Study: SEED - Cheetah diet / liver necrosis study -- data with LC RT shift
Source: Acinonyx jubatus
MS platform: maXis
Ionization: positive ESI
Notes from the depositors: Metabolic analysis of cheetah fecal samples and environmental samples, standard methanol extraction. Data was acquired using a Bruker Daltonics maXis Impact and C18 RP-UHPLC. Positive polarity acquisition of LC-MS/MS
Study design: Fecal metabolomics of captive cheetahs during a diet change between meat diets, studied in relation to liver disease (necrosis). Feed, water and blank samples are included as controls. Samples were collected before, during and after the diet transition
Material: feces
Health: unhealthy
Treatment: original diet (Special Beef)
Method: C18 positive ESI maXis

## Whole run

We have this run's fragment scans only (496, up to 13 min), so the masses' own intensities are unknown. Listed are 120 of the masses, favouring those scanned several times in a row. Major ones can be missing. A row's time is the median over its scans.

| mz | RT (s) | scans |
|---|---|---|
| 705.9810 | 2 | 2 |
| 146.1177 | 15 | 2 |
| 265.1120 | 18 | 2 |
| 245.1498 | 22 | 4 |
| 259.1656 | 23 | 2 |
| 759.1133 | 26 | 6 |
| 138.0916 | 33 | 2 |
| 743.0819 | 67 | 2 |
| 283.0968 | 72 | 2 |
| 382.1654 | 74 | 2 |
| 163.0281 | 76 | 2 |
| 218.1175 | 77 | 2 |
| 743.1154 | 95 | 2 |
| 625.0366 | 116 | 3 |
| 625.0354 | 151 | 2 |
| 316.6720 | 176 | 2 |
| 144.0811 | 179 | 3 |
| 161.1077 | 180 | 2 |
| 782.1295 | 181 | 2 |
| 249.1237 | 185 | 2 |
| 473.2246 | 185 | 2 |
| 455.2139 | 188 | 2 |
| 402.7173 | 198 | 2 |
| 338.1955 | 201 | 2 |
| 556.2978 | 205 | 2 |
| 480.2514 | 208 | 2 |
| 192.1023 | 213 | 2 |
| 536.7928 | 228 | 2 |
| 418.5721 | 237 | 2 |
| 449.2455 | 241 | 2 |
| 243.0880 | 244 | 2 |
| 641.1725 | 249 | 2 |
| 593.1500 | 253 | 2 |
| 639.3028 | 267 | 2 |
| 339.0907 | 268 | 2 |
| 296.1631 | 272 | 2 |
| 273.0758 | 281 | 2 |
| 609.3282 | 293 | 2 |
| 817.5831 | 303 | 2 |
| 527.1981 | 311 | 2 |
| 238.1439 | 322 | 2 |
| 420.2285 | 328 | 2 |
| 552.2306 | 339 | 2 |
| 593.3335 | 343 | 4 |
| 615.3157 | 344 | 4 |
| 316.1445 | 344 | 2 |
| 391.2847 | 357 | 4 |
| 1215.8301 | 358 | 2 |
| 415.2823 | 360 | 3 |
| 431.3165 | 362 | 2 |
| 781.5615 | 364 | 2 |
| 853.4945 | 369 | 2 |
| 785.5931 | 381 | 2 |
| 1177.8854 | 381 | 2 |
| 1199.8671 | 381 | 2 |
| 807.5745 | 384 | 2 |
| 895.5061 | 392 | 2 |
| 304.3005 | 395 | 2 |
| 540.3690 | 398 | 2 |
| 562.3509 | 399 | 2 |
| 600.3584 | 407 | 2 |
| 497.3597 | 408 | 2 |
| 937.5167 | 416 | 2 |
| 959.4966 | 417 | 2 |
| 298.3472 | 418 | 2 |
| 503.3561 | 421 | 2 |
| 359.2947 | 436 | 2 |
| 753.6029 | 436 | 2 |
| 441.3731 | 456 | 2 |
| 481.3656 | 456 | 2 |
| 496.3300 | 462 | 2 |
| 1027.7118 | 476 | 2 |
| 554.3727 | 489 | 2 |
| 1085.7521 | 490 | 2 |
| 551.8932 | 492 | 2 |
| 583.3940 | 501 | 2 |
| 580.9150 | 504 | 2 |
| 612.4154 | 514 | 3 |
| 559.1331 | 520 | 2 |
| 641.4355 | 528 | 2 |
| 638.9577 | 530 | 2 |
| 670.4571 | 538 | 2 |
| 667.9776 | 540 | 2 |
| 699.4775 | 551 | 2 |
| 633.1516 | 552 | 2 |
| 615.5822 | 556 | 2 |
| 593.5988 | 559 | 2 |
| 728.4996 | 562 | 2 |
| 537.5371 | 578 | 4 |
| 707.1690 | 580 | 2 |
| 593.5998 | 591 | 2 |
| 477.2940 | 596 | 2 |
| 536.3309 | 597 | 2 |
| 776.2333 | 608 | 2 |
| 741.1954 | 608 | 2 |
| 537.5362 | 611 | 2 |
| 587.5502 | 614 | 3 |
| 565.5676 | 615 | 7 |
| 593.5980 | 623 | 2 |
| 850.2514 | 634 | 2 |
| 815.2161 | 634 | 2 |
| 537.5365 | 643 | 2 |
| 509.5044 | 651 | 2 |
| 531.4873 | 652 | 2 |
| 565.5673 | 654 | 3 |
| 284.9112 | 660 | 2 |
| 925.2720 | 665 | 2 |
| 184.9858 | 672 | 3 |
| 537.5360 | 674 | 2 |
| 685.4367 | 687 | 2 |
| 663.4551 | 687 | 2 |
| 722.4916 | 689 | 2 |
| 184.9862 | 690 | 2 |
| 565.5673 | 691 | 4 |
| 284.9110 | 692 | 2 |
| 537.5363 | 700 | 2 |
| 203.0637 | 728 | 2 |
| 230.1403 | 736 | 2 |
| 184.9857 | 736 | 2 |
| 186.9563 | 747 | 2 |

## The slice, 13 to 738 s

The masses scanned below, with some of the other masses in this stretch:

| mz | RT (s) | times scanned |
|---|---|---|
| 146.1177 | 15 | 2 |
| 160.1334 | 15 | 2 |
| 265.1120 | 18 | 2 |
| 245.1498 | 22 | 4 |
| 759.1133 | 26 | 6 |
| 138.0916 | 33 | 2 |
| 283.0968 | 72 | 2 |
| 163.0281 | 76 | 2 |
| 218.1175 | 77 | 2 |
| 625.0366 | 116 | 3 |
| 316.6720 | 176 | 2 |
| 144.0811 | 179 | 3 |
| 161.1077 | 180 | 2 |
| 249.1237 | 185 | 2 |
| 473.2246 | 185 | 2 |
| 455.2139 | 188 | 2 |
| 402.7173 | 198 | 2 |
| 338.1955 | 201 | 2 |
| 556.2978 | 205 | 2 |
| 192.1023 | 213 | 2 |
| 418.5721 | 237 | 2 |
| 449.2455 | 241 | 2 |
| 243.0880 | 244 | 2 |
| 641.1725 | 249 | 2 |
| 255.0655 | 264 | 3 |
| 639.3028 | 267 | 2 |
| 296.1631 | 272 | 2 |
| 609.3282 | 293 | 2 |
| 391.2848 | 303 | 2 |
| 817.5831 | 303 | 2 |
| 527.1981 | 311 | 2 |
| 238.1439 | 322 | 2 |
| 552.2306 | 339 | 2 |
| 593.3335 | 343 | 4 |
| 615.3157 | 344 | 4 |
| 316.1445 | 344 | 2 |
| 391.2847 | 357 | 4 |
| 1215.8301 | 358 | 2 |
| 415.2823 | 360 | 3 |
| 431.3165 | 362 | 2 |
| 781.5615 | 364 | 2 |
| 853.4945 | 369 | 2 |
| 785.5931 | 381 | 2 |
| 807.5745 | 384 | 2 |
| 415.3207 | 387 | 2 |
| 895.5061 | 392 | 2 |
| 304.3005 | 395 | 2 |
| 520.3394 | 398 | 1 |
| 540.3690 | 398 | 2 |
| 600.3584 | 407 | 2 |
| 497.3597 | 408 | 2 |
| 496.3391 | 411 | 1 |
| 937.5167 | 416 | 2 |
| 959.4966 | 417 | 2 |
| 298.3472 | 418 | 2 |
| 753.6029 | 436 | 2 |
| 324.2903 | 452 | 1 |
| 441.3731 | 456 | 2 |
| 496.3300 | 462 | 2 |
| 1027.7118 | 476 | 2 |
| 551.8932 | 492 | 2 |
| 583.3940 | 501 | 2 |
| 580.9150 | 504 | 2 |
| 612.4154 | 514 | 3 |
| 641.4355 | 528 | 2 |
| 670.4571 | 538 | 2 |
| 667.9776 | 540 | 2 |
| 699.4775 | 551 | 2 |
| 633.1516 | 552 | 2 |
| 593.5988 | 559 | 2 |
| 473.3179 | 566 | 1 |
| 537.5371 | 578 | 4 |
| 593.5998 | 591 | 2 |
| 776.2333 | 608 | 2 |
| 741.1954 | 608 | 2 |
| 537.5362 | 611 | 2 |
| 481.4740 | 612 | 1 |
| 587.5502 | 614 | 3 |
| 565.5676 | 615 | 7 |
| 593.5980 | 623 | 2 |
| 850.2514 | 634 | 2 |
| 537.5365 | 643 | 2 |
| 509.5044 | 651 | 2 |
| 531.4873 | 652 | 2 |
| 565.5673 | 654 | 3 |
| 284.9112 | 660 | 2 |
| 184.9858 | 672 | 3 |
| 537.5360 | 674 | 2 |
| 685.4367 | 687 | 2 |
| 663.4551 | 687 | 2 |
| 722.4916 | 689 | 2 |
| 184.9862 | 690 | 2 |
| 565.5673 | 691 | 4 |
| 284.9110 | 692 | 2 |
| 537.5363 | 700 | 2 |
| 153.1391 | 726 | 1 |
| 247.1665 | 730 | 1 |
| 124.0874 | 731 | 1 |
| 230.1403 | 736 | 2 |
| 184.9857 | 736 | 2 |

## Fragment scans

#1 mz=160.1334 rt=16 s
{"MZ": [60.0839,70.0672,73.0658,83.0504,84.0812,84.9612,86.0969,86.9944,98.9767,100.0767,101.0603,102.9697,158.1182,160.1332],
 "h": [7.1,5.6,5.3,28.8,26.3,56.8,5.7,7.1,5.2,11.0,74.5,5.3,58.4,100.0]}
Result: Composition C8H18NO2+; not identified further. (p = 1.00).
Peak assignments:
- 73.0658 C4H9O+ loss of C4H9NO
- 83.0504 C5H7O+
- 84.0812 C5H10N+ loss of C3H8O2
- 86.0969 C5H12N+ loss of C3H6O2
- 100.0767 C5H10NO+ loss of C3H8O
- 101.0603 C5H9O2+ loss of C3H9N
- 160.1332 C8H18NO2+ precursor

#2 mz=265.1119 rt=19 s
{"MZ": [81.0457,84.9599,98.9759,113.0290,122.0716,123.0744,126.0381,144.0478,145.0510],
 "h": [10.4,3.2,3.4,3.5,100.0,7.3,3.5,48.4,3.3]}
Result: Composition C12H17N4OS+; not identified further. (p = 1.00).
Peak assignments:
- 81.0457 C4H5N2+ loss of C8H12N2OS
- 122.0716 C6H8N3+ loss of C6H9NOS
- 144.0478 C6H10NOS+ loss of C6H7N3

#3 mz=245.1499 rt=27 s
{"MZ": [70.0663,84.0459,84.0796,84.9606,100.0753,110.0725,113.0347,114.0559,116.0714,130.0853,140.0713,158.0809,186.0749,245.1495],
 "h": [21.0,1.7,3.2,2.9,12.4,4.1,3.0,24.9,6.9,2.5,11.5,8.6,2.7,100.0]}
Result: Ion C11H21N2O4+, likely [M]+ of C11H21N2O4; structure open. (p = 0.91).
Structure candidates for C11H21N2O4 [M]+, most likely first:
- C[N+](C)(C)C(CO)C(=O)N1CCCC1C(=O)O (in silico): 0.18
- other: 0.82
Peak assignments:
- 70.0663 C4H8N+ loss of C7H13NO4
- 100.0753 C5H10NO+ loss of C6H11NO3
- 113.0347 C4H5N2O2+ loss of C7H16O2
- 114.0559 C5H8NO2+ loss of C6H13NO2
- 116.0714 C5H10NO2+ loss of C6H11NO2
- 140.0713 C7H10NO2+ loss of C4H11NO2
- 158.0809 C7H12NO3+ loss of C4H9NO
- 245.1495 C11H21N2O4+ precursor

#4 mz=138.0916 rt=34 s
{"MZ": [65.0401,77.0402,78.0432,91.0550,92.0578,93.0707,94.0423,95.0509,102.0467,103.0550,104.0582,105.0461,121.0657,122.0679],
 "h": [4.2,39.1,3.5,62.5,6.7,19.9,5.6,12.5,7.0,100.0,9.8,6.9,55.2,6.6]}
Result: [M+H]+, C8H11NO, NCCc1ccc(O)cc1, Tyramine [level 2].
Peak assignments:
- 91.0550 C7H7+ benzyl/tropylium
- 93.0707 C7H9+ loss of CH3NO
- 103.0550 C8H7+ loss of H2O + NH3
- 121.0657 C8H9O+ loss of NH3

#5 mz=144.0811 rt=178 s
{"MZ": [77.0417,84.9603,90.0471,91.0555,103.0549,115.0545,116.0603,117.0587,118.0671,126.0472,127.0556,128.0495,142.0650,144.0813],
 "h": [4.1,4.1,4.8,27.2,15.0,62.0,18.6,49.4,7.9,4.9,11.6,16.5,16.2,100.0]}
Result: Composition C10H10N+; not identified further. (p = 1.00). Class: Indoles and derivatives.
Peak assignments:
- 91.0555 C7H7+ loss of C3H3N
- 103.0549 C8H7+ loss of C2H3N
- 115.0545 C9H7+ loss of CH3N
- 127.0556 C10H7+ loss of NH3
- 128.0495 C9H6N+ loss of CH4
- 144.0813 C10H10N+ precursor

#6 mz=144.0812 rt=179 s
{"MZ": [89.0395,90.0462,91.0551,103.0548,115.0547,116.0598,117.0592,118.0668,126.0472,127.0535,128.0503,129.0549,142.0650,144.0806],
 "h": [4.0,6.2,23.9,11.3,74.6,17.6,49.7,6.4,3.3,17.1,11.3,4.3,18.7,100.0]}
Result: Composition C10H10N+; not identified further. (p = 1.00). Class: Indoles and derivatives.
Peak assignments:
- 89.0395 C7H5+ loss of C3H5N
- 91.0551 C7H7+ loss of C3H3N
- 103.0548 C8H7+ loss of C2H3N
- 115.0547 C9H7+ loss of CH3N
- 128.0503 C9H6N+ loss of CH4
- 144.0806 C10H10N+ precursor

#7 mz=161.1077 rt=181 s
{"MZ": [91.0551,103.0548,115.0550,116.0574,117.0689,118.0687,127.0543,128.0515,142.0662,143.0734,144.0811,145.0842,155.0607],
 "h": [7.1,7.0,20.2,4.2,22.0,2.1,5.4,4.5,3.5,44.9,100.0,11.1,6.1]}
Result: [M+H]+ of C10H12N2, probably Tryptamine, NCCc1c[nH]c2ccccc12. (p = 0.83).
Structure candidates for C10H12N2 [M+H]+, most likely first:
- Tryptamine, NCCc1c[nH]c2ccccc12: 0.83
- other: 0.17
Peak assignments:
- 91.0551 C7H7+ loss of C3H6N2
- 103.0548 C8H7+ loss of C2H6N2
- 115.0550 C9H7+ loss of CH6N2
- 143.0734 C10H9N+•
- 144.0811 C10H10N+ loss of NH3

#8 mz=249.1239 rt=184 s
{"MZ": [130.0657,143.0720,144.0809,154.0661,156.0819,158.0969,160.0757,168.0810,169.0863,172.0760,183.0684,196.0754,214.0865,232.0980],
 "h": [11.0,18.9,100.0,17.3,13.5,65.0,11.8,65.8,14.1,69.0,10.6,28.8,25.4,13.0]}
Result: Ion C13H17N2O3+, likely [M+H]+ of C13H16N2O3; structure open. (p = 0.82).
Structure candidates for C13H16N2O3 [M+H]+, most likely first:
- 2-amino-3-[2-(2-hydroxyethyl)-1H-indol-3-yl]propanoic acid, NC(Cc1c(CCO)[nH]c2ccccc12)C(=O)O: 0.26
- NC(CC12COCC1Nc1ccccc12)C(=O)O: 0.06
- NC(CC12CCOC1Nc1ccccc12)C(=O)O: 0.04
- NC(CC12OCCC1Nc1ccccc12)C(=O)O: 0.04
- other: 0.60
Peak assignments:
- 130.0657 C9H8N+ loss of C4H9NO3
- 144.0809 C10H10N+ loss of C3H7NO3
- 154.0661 C11H8N+
- 156.0819 C11H10N+ loss of C2H7NO3
- 158.0969 C11H12N+ loss of C2H5NO3
- 160.0757 C10H10NO+ loss of C3H7NO2
- 168.0810 C12H10N+
- 172.0760 C11H10NO+ loss of C2H7NO2
- 183.0684 C12H9NO+•
- 196.0754 C13H10NO+ loss of 2 H2O + NH3
- 214.0865 C13H12NO2+ loss of H2O + NH3
- 232.0980 C13H14NO3+ loss of NH3

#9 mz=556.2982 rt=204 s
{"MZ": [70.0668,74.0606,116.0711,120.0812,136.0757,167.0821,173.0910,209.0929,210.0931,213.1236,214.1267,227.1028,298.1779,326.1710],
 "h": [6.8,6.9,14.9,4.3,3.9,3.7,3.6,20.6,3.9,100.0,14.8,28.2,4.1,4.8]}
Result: Ion C25H42N5O9+, likely [M+H]+ of C25H41N5O9; structure open. (p = 0.98).
Structure candidates for C25H41N5O9 [M+H]+, most likely first:
- CC(=O)NC(C(=O)NC(C(=O)NC(C(=O)N1CCCC1C(=O)N1CCCC1C(=O)O)C(C)C)C(C)O)C(C)O (in silico): 0.21
- other: 0.79
Peak assignments:
- 74.0606 C3H8NO+
- 116.0711 C5H10NO2+
- 120.0812 C8H10N+
- 209.0929 C10H13N2O3+
- 213.1236 C10H17N2O3+
- 227.1028 C10H15N2O4+
- 298.1779 C14H24N3O4+
- 326.1710 C15H24N3O5+

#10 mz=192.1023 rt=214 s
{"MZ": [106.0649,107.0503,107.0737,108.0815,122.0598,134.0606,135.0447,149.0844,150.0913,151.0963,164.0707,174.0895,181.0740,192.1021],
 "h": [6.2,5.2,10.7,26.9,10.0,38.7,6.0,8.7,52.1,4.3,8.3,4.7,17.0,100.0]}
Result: Composition C11H14NO2+; not identified further. (p = 1.00).
Peak assignments:
- 106.0649 C7H8N+ loss of C4H6O2
- 107.0503 C7H7O+ loss of C4H7NO
- 107.0737 C7H9N+•
- 108.0815 C7H10N+ loss of C4H4O2
- 122.0598 C7H8NO+ loss of C4H6O
- 134.0606 C8H8NO+ loss of C3H6O
- 135.0447 C8H7O2+ loss of C3H7N
- 149.0844 C9H11NO+•
- 150.0913 C9H12NO+ loss of C2H2O
- 164.0707 C9H10NO2+ loss of C2H4
- 192.1021 C11H14NO2+ precursor

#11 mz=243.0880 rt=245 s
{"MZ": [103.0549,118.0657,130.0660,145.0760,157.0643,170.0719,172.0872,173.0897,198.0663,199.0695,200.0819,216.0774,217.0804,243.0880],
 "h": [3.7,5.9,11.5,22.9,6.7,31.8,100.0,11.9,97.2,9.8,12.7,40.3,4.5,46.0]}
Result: Putatively lumichrome (C12H10N4O2, [M+H]+): c1(O)nc(O)nc2nc3cc(C)c(C)cc3nc12.
Peak assignments:
- 103.0549 C8H7+ loss of C4H4N4O2
- 118.0657 C8H8N+ loss of C4H3N3O2
- 130.0660 C9H8N+ loss of C3H3N3O2
- 145.0760 C9H9N2+ loss of C3H2N2O2
- 170.0719 C10H8N3+ loss of C2H3NO2
- 172.0872 C10H10N3+ loss of C2HNO2
- 198.0663 C11H8N3O+ loss of CH3NO
- 200.0819 C11H10N3O+ loss of HNCO
- 216.0774 C11H10N3O2+ loss of HCN
- 243.0880 C12H11N4O2+ precursor

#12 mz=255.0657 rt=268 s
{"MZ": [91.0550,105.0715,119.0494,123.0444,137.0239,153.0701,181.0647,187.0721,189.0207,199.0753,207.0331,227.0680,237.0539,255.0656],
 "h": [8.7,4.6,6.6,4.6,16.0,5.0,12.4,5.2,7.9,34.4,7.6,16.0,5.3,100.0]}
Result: Ion C15H11O4+, likely [M+H]+ of C15H10O4; structure open. (p = 0.93).
Structure candidates for C15H10O4 [M+H]+, most likely first:
- Daidzein, O=c1c(-c2ccc(O)cc2)coc2cc(O)ccc12: 0.44
- Hispidol, O=C1C(=Cc2ccc(O)cc2)Oc2cc(O)ccc21: 0.30
- other: 0.26
Peak assignments:
- 91.0550 C7H7+ loss of C8H4O4
- 119.0494 C8H7O+ loss of C7H4O3
- 123.0444 C7H7O2+ loss of C8H4O2
- 137.0239 C7H5O3+ loss of C8H6O
- 153.0701 C12H9+ loss of C3H2O4
- 181.0647 C13H9O+ loss of C2H2O3
- 199.0753 C13H11O2+ loss of C2O2
- 255.0656 C15H11O4+ precursor

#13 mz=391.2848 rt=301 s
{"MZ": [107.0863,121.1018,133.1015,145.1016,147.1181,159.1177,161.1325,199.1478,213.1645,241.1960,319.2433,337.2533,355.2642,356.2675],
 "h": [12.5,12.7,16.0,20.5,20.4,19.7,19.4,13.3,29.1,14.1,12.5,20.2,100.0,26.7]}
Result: Neutral formula C24H40O5 ([M+H-H2O]+); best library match cholic acid, SMILES CC(CCC(=O)O)C1CCC2C3C(O)CC4CC(O)CCC4(C)C3CC(O)C12C. The spectrum does not separate it from Muricholic acid (CC(CCC(=O)O)C1CCC2C3C(O)C(O)C4CC(O)CCC4(C)C3CCC12C).
Peak assignments:
- 107.0863 C8H11+
- 121.1018 C9H13+
- 133.1015 C10H13+
- 145.1016 C11H13+
- 147.1181 C11H15+
- 159.1177 C12H15+
- 161.1325 C12H17+
- 213.1645 C16H21+ loss of C8H18O4
- 241.1960 C18H25+ loss of C6H14O4
- 319.2433 C24H31+
- 337.2533 C24H33O+ loss of 3 H2O
- 355.2642 C24H35O2+ loss of 2 H2O

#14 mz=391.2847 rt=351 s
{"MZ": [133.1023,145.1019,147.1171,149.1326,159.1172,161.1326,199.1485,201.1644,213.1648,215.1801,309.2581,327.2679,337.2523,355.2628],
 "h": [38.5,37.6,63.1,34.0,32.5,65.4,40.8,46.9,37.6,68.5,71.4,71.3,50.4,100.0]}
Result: Putatively 12-Ketolithocholic acid (C24H38O4, [M+H]+): CC(CCC(=O)O)C1CCC2C3CCC4CC(O)CCC4(C)C3CC(=O)C12C.
Peak assignments:
- 133.1023 C10H13+
- 145.1019 C11H13+
- 147.1171 C11H15+
- 149.1326 C11H17+
- 159.1172 C12H15+
- 161.1326 C12H17+
- 199.1485 C15H19+ loss of C9H20O4
- 201.1644 C15H21+ loss of C9H18O4
- 213.1648 C16H21+ loss of C8H18O4
- 215.1801 C16H23+ loss of C8H16O4
- 309.2581 C23H33+
- 327.2679 C23H35O+ loss of CH2O2 + H2O
- 337.2523 C24H33O+ loss of 3 H2O
- 355.2628 C24H35O2+ loss of 2 H2O

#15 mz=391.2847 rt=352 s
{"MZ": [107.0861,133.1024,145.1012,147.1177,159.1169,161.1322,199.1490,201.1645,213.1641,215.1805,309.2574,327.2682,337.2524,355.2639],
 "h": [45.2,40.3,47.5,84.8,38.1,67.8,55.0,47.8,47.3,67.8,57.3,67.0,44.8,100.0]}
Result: Neutral formula C24H38O4 ([M+H]+); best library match 12-Ketolithocholic acid, SMILES CC(CCC(=O)O)C1CCC2C3CCC4CC(O)CCC4(C)C3CC(=O)C12C.
Peak assignments:
- 107.0861 C8H11+
- 133.1024 C10H13+
- 145.1012 C11H13+
- 147.1177 C11H15+
- 159.1169 C12H15+
- 161.1322 C12H17+
- 199.1490 C15H19+ loss of C9H20O4
- 201.1645 C15H21+ loss of C9H18O4
- 213.1641 C16H21+ loss of C8H18O4
- 215.1805 C16H23+ loss of C8H16O4
- 309.2574 C23H33+
- 327.2682 C23H35O+ loss of CH2O2 + H2O
- 337.2524 C24H33O+ loss of 3 H2O
- 355.2639 C24H35O2+ loss of 2 H2O

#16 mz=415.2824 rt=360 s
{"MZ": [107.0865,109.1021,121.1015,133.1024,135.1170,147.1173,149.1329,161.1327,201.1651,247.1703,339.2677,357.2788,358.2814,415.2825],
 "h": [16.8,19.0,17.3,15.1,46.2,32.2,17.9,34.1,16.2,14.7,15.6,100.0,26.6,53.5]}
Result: [M+Na]+ of ChenoDeoxyCholic acid (C24H40O4); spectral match. CC(CCC(=O)O)C1CCC2C3C(O)CC4CC(O)CCC4(C)C3CCC12C The isomer CC(CCC(=O)O)C1CCC2C3CCC4C(O)C(O)CCC4(C)C3CCC12C fits about as well.
Peak assignments:
- 107.0865 C8H11+
- 109.1021 C8H13+
- 121.1015 C9H13+
- 133.1024 C10H13+
- 135.1170 C10H15+
- 147.1173 C11H15+
- 149.1329 C11H17+
- 161.1327 C12H17+
- 201.1651 C15H21+
- 247.1703 C16H23O2+ loss of C8H17NaO2
- 415.2825 C24H40NaO4+ precursor

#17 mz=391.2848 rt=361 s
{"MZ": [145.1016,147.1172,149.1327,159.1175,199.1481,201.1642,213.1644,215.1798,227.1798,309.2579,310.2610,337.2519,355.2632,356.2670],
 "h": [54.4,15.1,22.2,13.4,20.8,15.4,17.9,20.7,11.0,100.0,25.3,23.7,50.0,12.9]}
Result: Putatively 12-Ketolithocholic acid (C24H38O4, [M+H]+): C12(C)C(=O)CC3C(CCC4CC(O)CCC43C)C1CCC2C(C)CCC(=O)O.
Peak assignments:
- 145.1016 C11H13+
- 147.1172 C11H15+
- 149.1327 C11H17+
- 159.1175 C12H15+
- 199.1481 C15H19+ loss of C9H20O4
- 201.1642 C15H21+ loss of C9H18O4
- 213.1644 C16H21+ loss of C8H18O4
- 215.1798 C16H23+ loss of C8H16O4
- 227.1798 C17H23+ loss of C7H16O4
- 309.2579 C23H33+
- 355.2632 C24H35O2+ loss of 2 H2O

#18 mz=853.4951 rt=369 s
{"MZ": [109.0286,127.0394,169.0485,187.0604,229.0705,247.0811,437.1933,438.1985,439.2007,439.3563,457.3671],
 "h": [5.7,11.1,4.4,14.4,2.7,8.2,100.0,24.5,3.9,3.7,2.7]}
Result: Composition C45H73O15+; not identified further. (p = 0.90). Class: Prenol lipids.
Peak assignments:
- 109.0286 C6H5O2+
- 127.0394 C6H7O3+
- 187.0604 C8H11O5+
- 247.0811 C10H15O7+
- 437.1933 C33H25O+

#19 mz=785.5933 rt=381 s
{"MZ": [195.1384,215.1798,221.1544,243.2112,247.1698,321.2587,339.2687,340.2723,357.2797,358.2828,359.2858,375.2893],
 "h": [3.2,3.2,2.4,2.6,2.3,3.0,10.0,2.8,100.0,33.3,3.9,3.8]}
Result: Composition C48H81O8+; not identified further. (p = 1.00). Class: Steroids and steroid derivatives.
Peak assignments:
- 339.2687 C24H35O+
- 357.2797 C24H37O2+

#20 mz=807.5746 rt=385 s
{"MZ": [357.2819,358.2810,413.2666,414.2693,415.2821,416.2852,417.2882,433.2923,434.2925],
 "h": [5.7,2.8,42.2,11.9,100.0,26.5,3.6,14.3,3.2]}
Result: Composition C48H80NaO8+; not identified further. (p = 1.00).
Peak assignments:
- 413.2666 C24H38NaO4+
- 415.2821 C24H40NaO4+

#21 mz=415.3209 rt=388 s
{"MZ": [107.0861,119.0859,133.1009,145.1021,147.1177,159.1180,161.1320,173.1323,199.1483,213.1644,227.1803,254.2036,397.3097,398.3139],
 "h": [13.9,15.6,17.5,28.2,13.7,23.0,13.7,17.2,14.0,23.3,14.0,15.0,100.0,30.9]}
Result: C27H46O5, seen as [M+H-2H2O]+. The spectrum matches trihydroxycholestanoic acid, CC(CCCC(C)C(=O)O)C1CCC2C3C(O)CC4CC(O)CCC4(C)C3CC(O)C12C (MSI level 2).
Peak assignments:
- 107.0861 C8H11+
- 119.0859 C9H11+
- 133.1009 C10H13+
- 145.1021 C11H13+
- 147.1177 C11H15+
- 159.1180 C12H15+
- 161.1320 C12H17+
- 173.1323 C13H17+
- 199.1483 C15H19+
- 213.1644 C16H21+
- 227.1803 C17H23+ loss of C10H20O3
- 254.2036 C19H26+•
- 397.3097 C27H41O2+ loss of H2O

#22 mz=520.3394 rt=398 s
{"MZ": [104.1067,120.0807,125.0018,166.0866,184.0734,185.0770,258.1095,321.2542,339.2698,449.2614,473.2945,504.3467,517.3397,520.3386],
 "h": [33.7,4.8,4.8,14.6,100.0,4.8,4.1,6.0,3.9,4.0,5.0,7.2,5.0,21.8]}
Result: LPC 18:2, C26H50NO7P, [M+H]+; lysophosphatidylcholine by its class-specific fragments. Double-bond position and branching are not determined.
Peak assignments:
- 104.1067 C5H14NO+
- 120.0807 C8H10N+
- 166.0866 C9H12NO2+
- 184.0734 C5H15NO4P+
- 520.3386 C26H51NO7P+ precursor

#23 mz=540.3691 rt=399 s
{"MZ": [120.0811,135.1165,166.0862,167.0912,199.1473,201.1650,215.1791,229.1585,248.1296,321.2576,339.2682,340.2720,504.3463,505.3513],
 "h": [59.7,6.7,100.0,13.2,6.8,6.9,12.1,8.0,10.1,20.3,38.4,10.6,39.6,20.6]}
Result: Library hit: Phe-DCA; C33H49NO5; [M+H]+; CC(CCC(=O)NC(Cc1ccccc1)C(=O)O)C1CCC2C3CCC4CC(O)CCC4(C)C3CC(O)C12C. Could also be Phenylalanine conjugated chenodeoxycholic acid (CC(CCC(=O)NC(Cc1ccccc1)C(=O)O)C1CCC2C3C(O)CC4CC(O)CCC4(C)C3CCC12C).
Peak assignments:
- 120.0811 C8H10N+
- 135.1165 C10H15+
- 166.0862 C9H12NO2+
- 201.1650 C15H21+
- 215.1791 C16H23+
- 229.1585 C16H21O+
- 248.1296 C14H18NO3+
- 321.2576 C24H33+
- 339.2682 C24H35O+

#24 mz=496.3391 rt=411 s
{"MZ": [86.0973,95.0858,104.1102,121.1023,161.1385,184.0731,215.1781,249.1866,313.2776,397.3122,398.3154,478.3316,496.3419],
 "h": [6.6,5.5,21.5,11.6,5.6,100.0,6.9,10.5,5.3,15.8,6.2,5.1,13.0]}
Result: [M]+ of C24H51NO7P. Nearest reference: LPC 16:0; the fit is partial.
Peak assignments:
- 86.0973 C5H12N+
- 184.0731 C5H15NO4P+
- 478.3316 C24H49NO6P+ loss of H2O
- 496.3419 C24H51NO7P+ precursor

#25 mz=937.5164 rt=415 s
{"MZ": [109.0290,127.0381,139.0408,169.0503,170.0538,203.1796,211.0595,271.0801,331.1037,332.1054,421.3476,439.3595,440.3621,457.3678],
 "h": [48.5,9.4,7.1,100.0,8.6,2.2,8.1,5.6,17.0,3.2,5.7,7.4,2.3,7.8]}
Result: Composition C49H77O17+; not identified further. (p = 0.94).
Peak assignments:
- 109.0290 C6H5O2+
- 169.0503 C8H9O4+
- 331.1037 C14H19O9+
- 421.3476 C30H45O+
- 439.3595 C30H47O2+
- 457.3678 C30H49O3+

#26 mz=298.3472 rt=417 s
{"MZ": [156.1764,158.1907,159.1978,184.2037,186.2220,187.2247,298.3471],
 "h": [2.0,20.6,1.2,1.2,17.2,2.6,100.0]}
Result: Composition C20H44N+; not identified further. (p = 1.00).
Peak assignments:
- 158.1907 C10H24N+ loss of C10H20
- 186.2220 C12H28N+ loss of C8H16
- 298.3471 C20H44N+ precursor

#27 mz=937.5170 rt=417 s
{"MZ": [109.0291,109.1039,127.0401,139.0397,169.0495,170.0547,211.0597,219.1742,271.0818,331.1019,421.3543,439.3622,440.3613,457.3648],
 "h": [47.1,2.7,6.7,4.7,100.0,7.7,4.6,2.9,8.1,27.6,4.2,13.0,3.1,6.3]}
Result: Composition C49H77O17+; not identified further. (p = 0.94).
Peak assignments:
- 109.0291 C6H5O2+
- 127.0401 C6H7O3+
- 139.0397 C7H7O3+
- 169.0495 C8H9O4+
- 271.0818 C12H15O7+
- 331.1019 C14H19O9+
- 421.3543 C23H49O6+

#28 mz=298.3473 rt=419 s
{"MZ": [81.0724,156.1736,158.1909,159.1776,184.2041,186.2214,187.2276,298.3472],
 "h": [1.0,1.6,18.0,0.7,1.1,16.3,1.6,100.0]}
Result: Composition C20H44N+; not identified further. (p = 1.00).
Peak assignments:
- 158.1909 C10H24N+ loss of C10H20
- 186.2214 C12H28N+ loss of C8H16
- 298.3472 C20H44N+ precursor

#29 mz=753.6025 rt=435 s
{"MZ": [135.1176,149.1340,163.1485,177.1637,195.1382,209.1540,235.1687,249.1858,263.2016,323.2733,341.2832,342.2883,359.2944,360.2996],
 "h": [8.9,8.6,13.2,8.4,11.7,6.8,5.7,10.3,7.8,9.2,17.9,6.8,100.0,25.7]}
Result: Composition C48H81O6+; not identified further. (p = 1.00).
Peak assignments:
- 135.1176 C10H15+
- 163.1485 C12H19+
- 177.1637 C13H21+
- 195.1382 C12H19O2+
- 209.1540 C13H21O2+
- 249.1858 C16H25O2+
- 263.2016 C17H27O2+
- 323.2733 C24H35+
- 359.2944 C24H39O2+

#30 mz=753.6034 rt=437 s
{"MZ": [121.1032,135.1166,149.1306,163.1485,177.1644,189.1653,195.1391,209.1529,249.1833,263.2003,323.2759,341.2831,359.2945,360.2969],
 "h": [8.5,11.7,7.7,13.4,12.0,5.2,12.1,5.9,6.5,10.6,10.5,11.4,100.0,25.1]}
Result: Composition C48H81O6+; not identified further. (p = 1.00).
Peak assignments:
- 135.1166 C10H15+
- 163.1485 C12H19+
- 177.1644 C13H21+
- 189.1653 C14H21+
- 195.1391 C12H19O2+
- 263.2003 C17H27O2+
- 359.2945 C24H39O2+

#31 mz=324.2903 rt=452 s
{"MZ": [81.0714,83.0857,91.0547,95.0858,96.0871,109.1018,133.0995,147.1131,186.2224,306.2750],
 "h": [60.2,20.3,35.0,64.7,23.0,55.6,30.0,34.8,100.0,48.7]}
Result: Composition C20H38NO2+; not identified further. (p = 1.00).
Peak assignments:
- 83.0857 C6H11+
- 91.0547 C7H7+
- 95.0858 C7H11+
- 109.1018 C8H13+
- 186.2224 C12H28N+ loss of C8H10O2

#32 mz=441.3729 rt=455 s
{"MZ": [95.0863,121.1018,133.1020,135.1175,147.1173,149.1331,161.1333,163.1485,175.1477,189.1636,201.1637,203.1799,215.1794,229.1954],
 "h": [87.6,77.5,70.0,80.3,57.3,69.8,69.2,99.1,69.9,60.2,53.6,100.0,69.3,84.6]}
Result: [M+H]+, C30H48O2, CC1(C)C=CC2(C)CCC3(C)C(=CCC4C5(C)CCC(O)C(C)(CO)C5CCC43C)C2C1, Soyaspongenol C [level 2].
Peak assignments:
- 95.0863 C7H11+
- 121.1018 C9H13+
- 133.1020 C10H13+
- 135.1175 C10H15+
- 147.1173 C11H15+
- 149.1331 C11H17+
- 161.1333 C12H17+
- 163.1485 C12H19+
- 189.1636 C14H21+
- 201.1637 C15H21+
- 203.1799 C15H23+
- 215.1794 C16H23+
- 229.1954 C17H25+

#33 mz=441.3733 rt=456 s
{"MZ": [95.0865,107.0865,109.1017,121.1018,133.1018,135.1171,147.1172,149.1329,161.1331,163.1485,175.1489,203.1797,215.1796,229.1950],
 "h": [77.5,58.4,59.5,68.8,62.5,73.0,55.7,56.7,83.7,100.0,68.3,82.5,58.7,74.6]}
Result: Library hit: Soyaspongenol C; C30H48O2; [M+H]+; CC1(C)C=CC2(C)CCC3(C)C(=CCC4C5(C)CCC(O)C(C)(CO)C5CCC43C)C2C1.
Peak assignments:
- 95.0865 C7H11+
- 107.0865 C8H11+
- 109.1017 C8H13+
- 121.1018 C9H13+
- 133.1018 C10H13+
- 135.1171 C10H15+
- 147.1172 C11H15+
- 149.1329 C11H17+
- 161.1331 C12H17+
- 163.1485 C12H19+
- 175.1489 C13H19+
- 203.1797 C15H23+
- 215.1796 C16H23+
- 229.1950 C17H25+

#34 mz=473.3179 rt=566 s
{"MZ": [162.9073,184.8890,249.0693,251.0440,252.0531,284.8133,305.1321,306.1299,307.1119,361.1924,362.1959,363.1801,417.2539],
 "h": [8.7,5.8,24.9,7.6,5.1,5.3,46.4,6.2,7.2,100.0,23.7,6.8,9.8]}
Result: Ion C29H46O3P+, likely [M+H]+ of C29H45O3P; structure open. (p = 0.92).
Structure candidates for C29H45O3P [M+H]+, most likely first:
- CC(C)(C)c1ccc(OP(C)(=O)Oc2ccc(C(C)(C)C)cc2C(C)(C)C)c(C(C)(C)C)c1: 0.25
- bis(2,4-ditert-butylphenyl) methyl phosphite, COP(Oc1ccc(C(C)(C)C)cc1C(C)(C)C)Oc1ccc(C(C)(C)C)cc1C(C)(C)C: 0.14
- Cc1cc(C(C)(C)C)c(OP(O)Oc2ccc(C(C)(C)C)cc2C(C)(C)C)c(C(C)(C)C)c1: 0.11
- other: 0.50
Peak assignments:
- 249.0693 C13H14O3P+
- 305.1321 C17H22O3P+ loss of C12H24
- 361.1924 C21H30O3P+ loss of C8H16

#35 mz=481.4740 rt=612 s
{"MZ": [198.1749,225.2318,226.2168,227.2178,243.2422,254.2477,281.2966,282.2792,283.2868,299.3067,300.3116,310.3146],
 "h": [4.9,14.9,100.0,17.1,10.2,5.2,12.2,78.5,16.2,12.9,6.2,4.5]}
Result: Ion C30H61N2O2+, likely [M+H]+ of C30H60N2O2; structure open. (p = 0.97).
Structure candidates for C30H60N2O2 [M+H]+, most likely first:
- CCCCCCCCCCCCCCCC(=O)NCCNC(=O)CCCCCCCCCCC (in silico): 0.18
- other: 0.82
Peak assignments:
- 226.2168 C14H28NO+
- 254.2477 C16H32NO+
- 281.2966 C18H37N2+
- 282.2792 C18H36NO+ loss of C12H25NO
- 299.3067 C18H39N2O+ loss of C12H22O

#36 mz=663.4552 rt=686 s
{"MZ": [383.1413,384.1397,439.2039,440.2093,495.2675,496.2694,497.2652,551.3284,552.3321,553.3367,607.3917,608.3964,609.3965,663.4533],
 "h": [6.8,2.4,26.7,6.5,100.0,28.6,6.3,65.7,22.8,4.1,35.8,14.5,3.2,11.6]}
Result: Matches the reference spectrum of Tris(2,4-di-tert-butylphenyl)phosphate. Formula C42H63O4P, ion [M+H]+, structure CC(C)(C)c1ccc(OP(=O)(Oc2ccc(C(C)(C)C)cc2C(C)(C)C)Oc2ccc(C(C)(C)C)cc2C(C)(C)C)c(C(C)(C)C)c1.
Peak assignments:
- 383.1413 C22H24O4P+
- 439.2039 C26H32O4P+
- 495.2675 C30H40O4P+ loss of C12H24
- 551.3284 C34H48O4P+ loss of C8H16
- 607.3917 C38H56O4P+ loss of C4H8
- 663.4533 C42H64O4P+ precursor

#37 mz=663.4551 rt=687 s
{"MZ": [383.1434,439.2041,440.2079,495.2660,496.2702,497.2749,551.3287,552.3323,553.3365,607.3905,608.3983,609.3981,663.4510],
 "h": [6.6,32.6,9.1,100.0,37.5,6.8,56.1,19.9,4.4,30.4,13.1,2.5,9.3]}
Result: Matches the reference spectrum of Tris(2,4-di-tert-butylphenyl)phosphate. Formula C42H63O4P, ion [M+H]+, structure CC(C)(C)c1ccc(OP(=O)(Oc2ccc(C(C)(C)C)cc2C(C)(C)C)Oc2ccc(C(C)(C)C)cc2C(C)(C)C)c(C(C)(C)C)c1.
Peak assignments:
- 383.1434 C22H24O4P+
- 439.2041 C26H32O4P+
- 495.2660 C30H40O4P+ loss of C12H24
- 551.3287 C34H48O4P+ loss of C8H16
- 607.3905 C38H56O4P+ loss of C4H8
- 608.3983 C38H57O4P+•
- 663.4510 C42H64O4P+ precursor

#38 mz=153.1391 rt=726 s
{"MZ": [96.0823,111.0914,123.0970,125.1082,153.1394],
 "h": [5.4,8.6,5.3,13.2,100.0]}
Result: Composition C9H17N2+; not identified further. (p = 1.00).
Peak assignments:
- 111.0914 C6H11N2+ loss of C3H6
- 125.1082 C7H13N2+ loss of C2H4
- 153.1394 C9H17N2+ precursor

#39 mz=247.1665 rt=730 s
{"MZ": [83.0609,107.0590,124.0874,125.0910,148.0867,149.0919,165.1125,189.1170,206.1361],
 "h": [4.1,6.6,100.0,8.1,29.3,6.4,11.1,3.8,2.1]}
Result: Composition C12H19N6+; not identified further. Another ion of the same compound would help confirm this. (p = 0.97).
Peak assignments:
- 83.0609 C4H7N2+ loss of C8H12N4
- 124.0874 C6H10N3+ loss of C6H9N3
- 148.0867 C8H10N3+ loss of C4H9N3

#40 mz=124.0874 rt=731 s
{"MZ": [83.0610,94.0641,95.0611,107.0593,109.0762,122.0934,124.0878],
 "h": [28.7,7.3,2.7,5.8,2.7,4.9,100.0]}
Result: Composition C6H10N3+; not identified further. (p = 1.00). Class: Diazines. May be an in-source fragment.
Peak assignments:
- 83.0610 C4H7N2+ loss of C2H3N
- 95.0611 C5H7N2+ loss of CH3N
- 124.0878 C6H10N3+ precursor

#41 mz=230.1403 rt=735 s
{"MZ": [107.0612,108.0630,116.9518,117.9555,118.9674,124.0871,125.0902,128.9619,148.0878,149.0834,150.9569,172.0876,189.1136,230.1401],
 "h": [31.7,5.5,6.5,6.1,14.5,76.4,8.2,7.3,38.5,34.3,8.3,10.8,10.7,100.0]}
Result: Composition C12H16N5+; not identified further. (p = 1.00).
Peak assignments:
- 107.0612 C6H7N2+ loss of C6H9N3
- 124.0871 C6H10N3+ loss of C6H6N2
- 148.0878 C8H10N3+ loss of C4H6N2
- 149.0834 C7H9N4+ loss of C5H7N
- 172.0876 C10H10N3+ loss of C2H6N2
- 189.1136 C10H13N4+ loss of C2H3N
- 230.1401 C12H16N5+ precursor

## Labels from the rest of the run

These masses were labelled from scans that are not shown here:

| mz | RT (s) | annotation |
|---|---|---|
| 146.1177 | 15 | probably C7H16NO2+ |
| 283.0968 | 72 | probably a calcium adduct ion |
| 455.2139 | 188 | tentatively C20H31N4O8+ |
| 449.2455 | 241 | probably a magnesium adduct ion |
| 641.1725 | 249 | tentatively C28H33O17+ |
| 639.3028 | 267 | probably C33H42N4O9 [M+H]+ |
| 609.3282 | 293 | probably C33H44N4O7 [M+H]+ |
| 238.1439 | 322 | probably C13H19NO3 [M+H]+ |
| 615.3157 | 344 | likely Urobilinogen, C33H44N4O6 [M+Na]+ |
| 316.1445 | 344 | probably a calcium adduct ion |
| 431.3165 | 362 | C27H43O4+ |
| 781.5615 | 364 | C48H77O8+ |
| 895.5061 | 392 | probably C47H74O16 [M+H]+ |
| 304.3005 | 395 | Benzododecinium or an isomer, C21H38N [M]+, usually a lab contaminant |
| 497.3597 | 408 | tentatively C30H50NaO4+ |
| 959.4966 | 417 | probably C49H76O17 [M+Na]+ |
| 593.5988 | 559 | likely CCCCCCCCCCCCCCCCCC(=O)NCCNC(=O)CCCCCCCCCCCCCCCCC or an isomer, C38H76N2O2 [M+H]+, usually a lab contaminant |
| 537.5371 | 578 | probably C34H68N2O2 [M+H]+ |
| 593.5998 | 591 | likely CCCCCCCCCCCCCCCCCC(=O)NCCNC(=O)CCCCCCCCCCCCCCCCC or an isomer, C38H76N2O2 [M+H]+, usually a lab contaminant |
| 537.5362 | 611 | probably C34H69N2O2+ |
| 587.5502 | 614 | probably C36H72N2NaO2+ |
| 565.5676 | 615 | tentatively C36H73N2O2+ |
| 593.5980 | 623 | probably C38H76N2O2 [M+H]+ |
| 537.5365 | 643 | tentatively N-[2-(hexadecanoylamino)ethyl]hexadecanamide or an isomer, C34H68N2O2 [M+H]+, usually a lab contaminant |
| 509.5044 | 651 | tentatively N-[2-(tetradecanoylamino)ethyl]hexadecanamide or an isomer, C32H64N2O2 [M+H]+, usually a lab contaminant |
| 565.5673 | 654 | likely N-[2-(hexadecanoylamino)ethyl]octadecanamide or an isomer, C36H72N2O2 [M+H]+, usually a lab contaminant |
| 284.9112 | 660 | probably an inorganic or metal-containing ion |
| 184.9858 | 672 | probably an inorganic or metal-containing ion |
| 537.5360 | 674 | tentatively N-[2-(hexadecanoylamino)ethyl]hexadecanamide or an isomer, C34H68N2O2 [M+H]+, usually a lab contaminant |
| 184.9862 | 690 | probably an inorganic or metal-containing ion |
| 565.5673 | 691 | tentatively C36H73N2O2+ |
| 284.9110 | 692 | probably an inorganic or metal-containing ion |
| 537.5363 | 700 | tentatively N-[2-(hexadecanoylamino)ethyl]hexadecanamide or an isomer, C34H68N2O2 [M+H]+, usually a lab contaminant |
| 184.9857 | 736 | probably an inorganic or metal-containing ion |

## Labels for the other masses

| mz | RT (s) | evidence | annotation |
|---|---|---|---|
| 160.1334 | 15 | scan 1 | C8H18NO2+ |
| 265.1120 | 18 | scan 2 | C12H17N4OS+ |
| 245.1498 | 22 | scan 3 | probably C11H21N2O4 [M]+ |
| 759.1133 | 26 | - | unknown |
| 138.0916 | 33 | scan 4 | putatively Tyramine, C8H11NO [M+H]+ |
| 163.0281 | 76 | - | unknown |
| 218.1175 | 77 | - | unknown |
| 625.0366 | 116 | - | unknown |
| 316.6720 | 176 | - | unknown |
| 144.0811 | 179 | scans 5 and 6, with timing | probably [M+H-NH3]+ of the molecule that gives 161.1077 (likely Tryptamine) |
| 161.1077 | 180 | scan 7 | likely Tryptamine, C10H12N2 [M+H]+ |
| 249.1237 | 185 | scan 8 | probably C13H16N2O3 [M+H]+ |
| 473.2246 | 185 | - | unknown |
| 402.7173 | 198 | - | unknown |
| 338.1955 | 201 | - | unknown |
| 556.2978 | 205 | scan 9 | probably C25H41N5O9 [M+H]+ |
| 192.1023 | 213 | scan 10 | C11H14NO2+ |
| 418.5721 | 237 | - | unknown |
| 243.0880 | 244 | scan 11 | putatively lumichrome, C12H10N4O2 [M+H]+ |
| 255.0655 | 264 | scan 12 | probably C15H10O4 [M+H]+ |
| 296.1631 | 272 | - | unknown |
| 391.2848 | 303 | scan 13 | putatively cholic acid or an isomer, C24H40O5 [M+H-H2O]+ |
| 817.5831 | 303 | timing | probably [2M+H]+ of the molecule that gives 391.2848 (putatively cholic acid or an isomer) |
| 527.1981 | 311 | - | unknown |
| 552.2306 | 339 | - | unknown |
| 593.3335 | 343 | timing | probably [M+H]+ of the molecule that gives 615.3157 (likely Urobilinogen) |
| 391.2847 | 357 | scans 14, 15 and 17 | putatively 12-Ketolithocholic acid, C24H38O4 [M+H]+ |
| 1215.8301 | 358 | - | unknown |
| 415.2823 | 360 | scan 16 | putatively ChenoDeoxyCholic acid or an isomer, C24H40O4 [M+Na]+ |
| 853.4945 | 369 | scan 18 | C45H73O15+ |
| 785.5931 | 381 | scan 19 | C48H81O8+ |
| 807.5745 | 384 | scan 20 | C48H80NaO8+ |
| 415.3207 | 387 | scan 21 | putatively trihydroxycholestanoic acid, C27H46O5 [M+H-2H2O]+ |
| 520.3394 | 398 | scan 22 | LPC 18:2, C26H50NO7P [M+H]+ |
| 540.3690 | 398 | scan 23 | putatively Phe-DCA or an isomer, C33H49NO5 [M+H]+ |
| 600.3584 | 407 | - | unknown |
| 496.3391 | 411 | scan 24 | tentatively LPC 16:0 or an isomer, C24H51NO7P [M]+ |
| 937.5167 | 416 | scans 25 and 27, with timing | probably [M+H]+ of the molecule that gives 959.4966 (C49H76O17) |
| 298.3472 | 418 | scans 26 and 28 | C20H44N+ |
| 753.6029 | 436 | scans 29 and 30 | C48H81O6+ |
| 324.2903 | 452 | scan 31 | C20H38NO2+ |
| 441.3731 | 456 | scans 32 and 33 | putatively Soyaspongenol C, C30H48O2 [M+H]+ |
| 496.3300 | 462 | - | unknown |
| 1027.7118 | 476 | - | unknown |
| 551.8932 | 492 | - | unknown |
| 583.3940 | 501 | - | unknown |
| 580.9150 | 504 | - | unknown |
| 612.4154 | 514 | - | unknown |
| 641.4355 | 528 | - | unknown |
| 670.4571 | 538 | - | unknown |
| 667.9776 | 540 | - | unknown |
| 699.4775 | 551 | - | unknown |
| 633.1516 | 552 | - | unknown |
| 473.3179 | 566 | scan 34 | probably C29H45O3P [M+H]+ |
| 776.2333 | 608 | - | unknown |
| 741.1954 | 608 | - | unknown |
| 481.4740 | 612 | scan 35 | probably C30H60N2O2 [M+H]+ |
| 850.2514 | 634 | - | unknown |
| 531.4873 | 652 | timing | probably [M+Na]+ of the molecule that gives 509.5044 (C32H64N2O2), usually a lab contaminant |
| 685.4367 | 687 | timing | probably [M+Na]+ of the molecule that gives 663.4551 (putatively Tris(2,4-di-tert-butylphenyl)phosphate), usually a lab contaminant |
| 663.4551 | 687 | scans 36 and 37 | putatively Tris(2,4-di-tert-butylphenyl)phosphate, C42H63O4P [M+H]+, usually a lab contaminant |
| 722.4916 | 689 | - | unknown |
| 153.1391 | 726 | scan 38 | C9H17N2+ |
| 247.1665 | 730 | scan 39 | probably C12H19N6+ |
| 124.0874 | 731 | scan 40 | C6H10N3+ |
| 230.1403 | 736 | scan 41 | C12H16N5+ |

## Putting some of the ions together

- At 180 s, 2 masses probably come from one molecule, likely Tryptamine (C10H12N2): 161.1077 [M+H]+ and 144.0811 [M+H-NH3]+.
- At 303 s, 2 masses probably come from one molecule, putatively cholic acid or an isomer (C24H40O5): 391.2848 [M+H-H2O]+ and 817.5831 [2M+H]+.
- At 344 s, 2 masses probably come from one molecule, likely Urobilinogen (C33H44N4O6): 615.3157 [M+Na]+ and 593.3335 [M+H]+.
- At 417 s, 2 masses probably come from one molecule, C49H76O17: 959.4966 [M+Na]+ and 937.5167 [M+H]+.
- At 651 s, 2 masses probably come from one molecule, tentatively N-[2-(tetradecanoylamino)ethyl]hexadecanamide or an isomer (C32H64N2O2), usually a lab contaminant: 509.5044 [M+H]+ and 531.4873 [M+Na]+.
- At 687 s, 2 masses probably come from one molecule, putatively Tris(2,4-di-tert-butylphenyl)phosphate (C42H63O4P), usually a lab contaminant: 663.4551 [M+H]+ and 685.4367 [M+Na]+.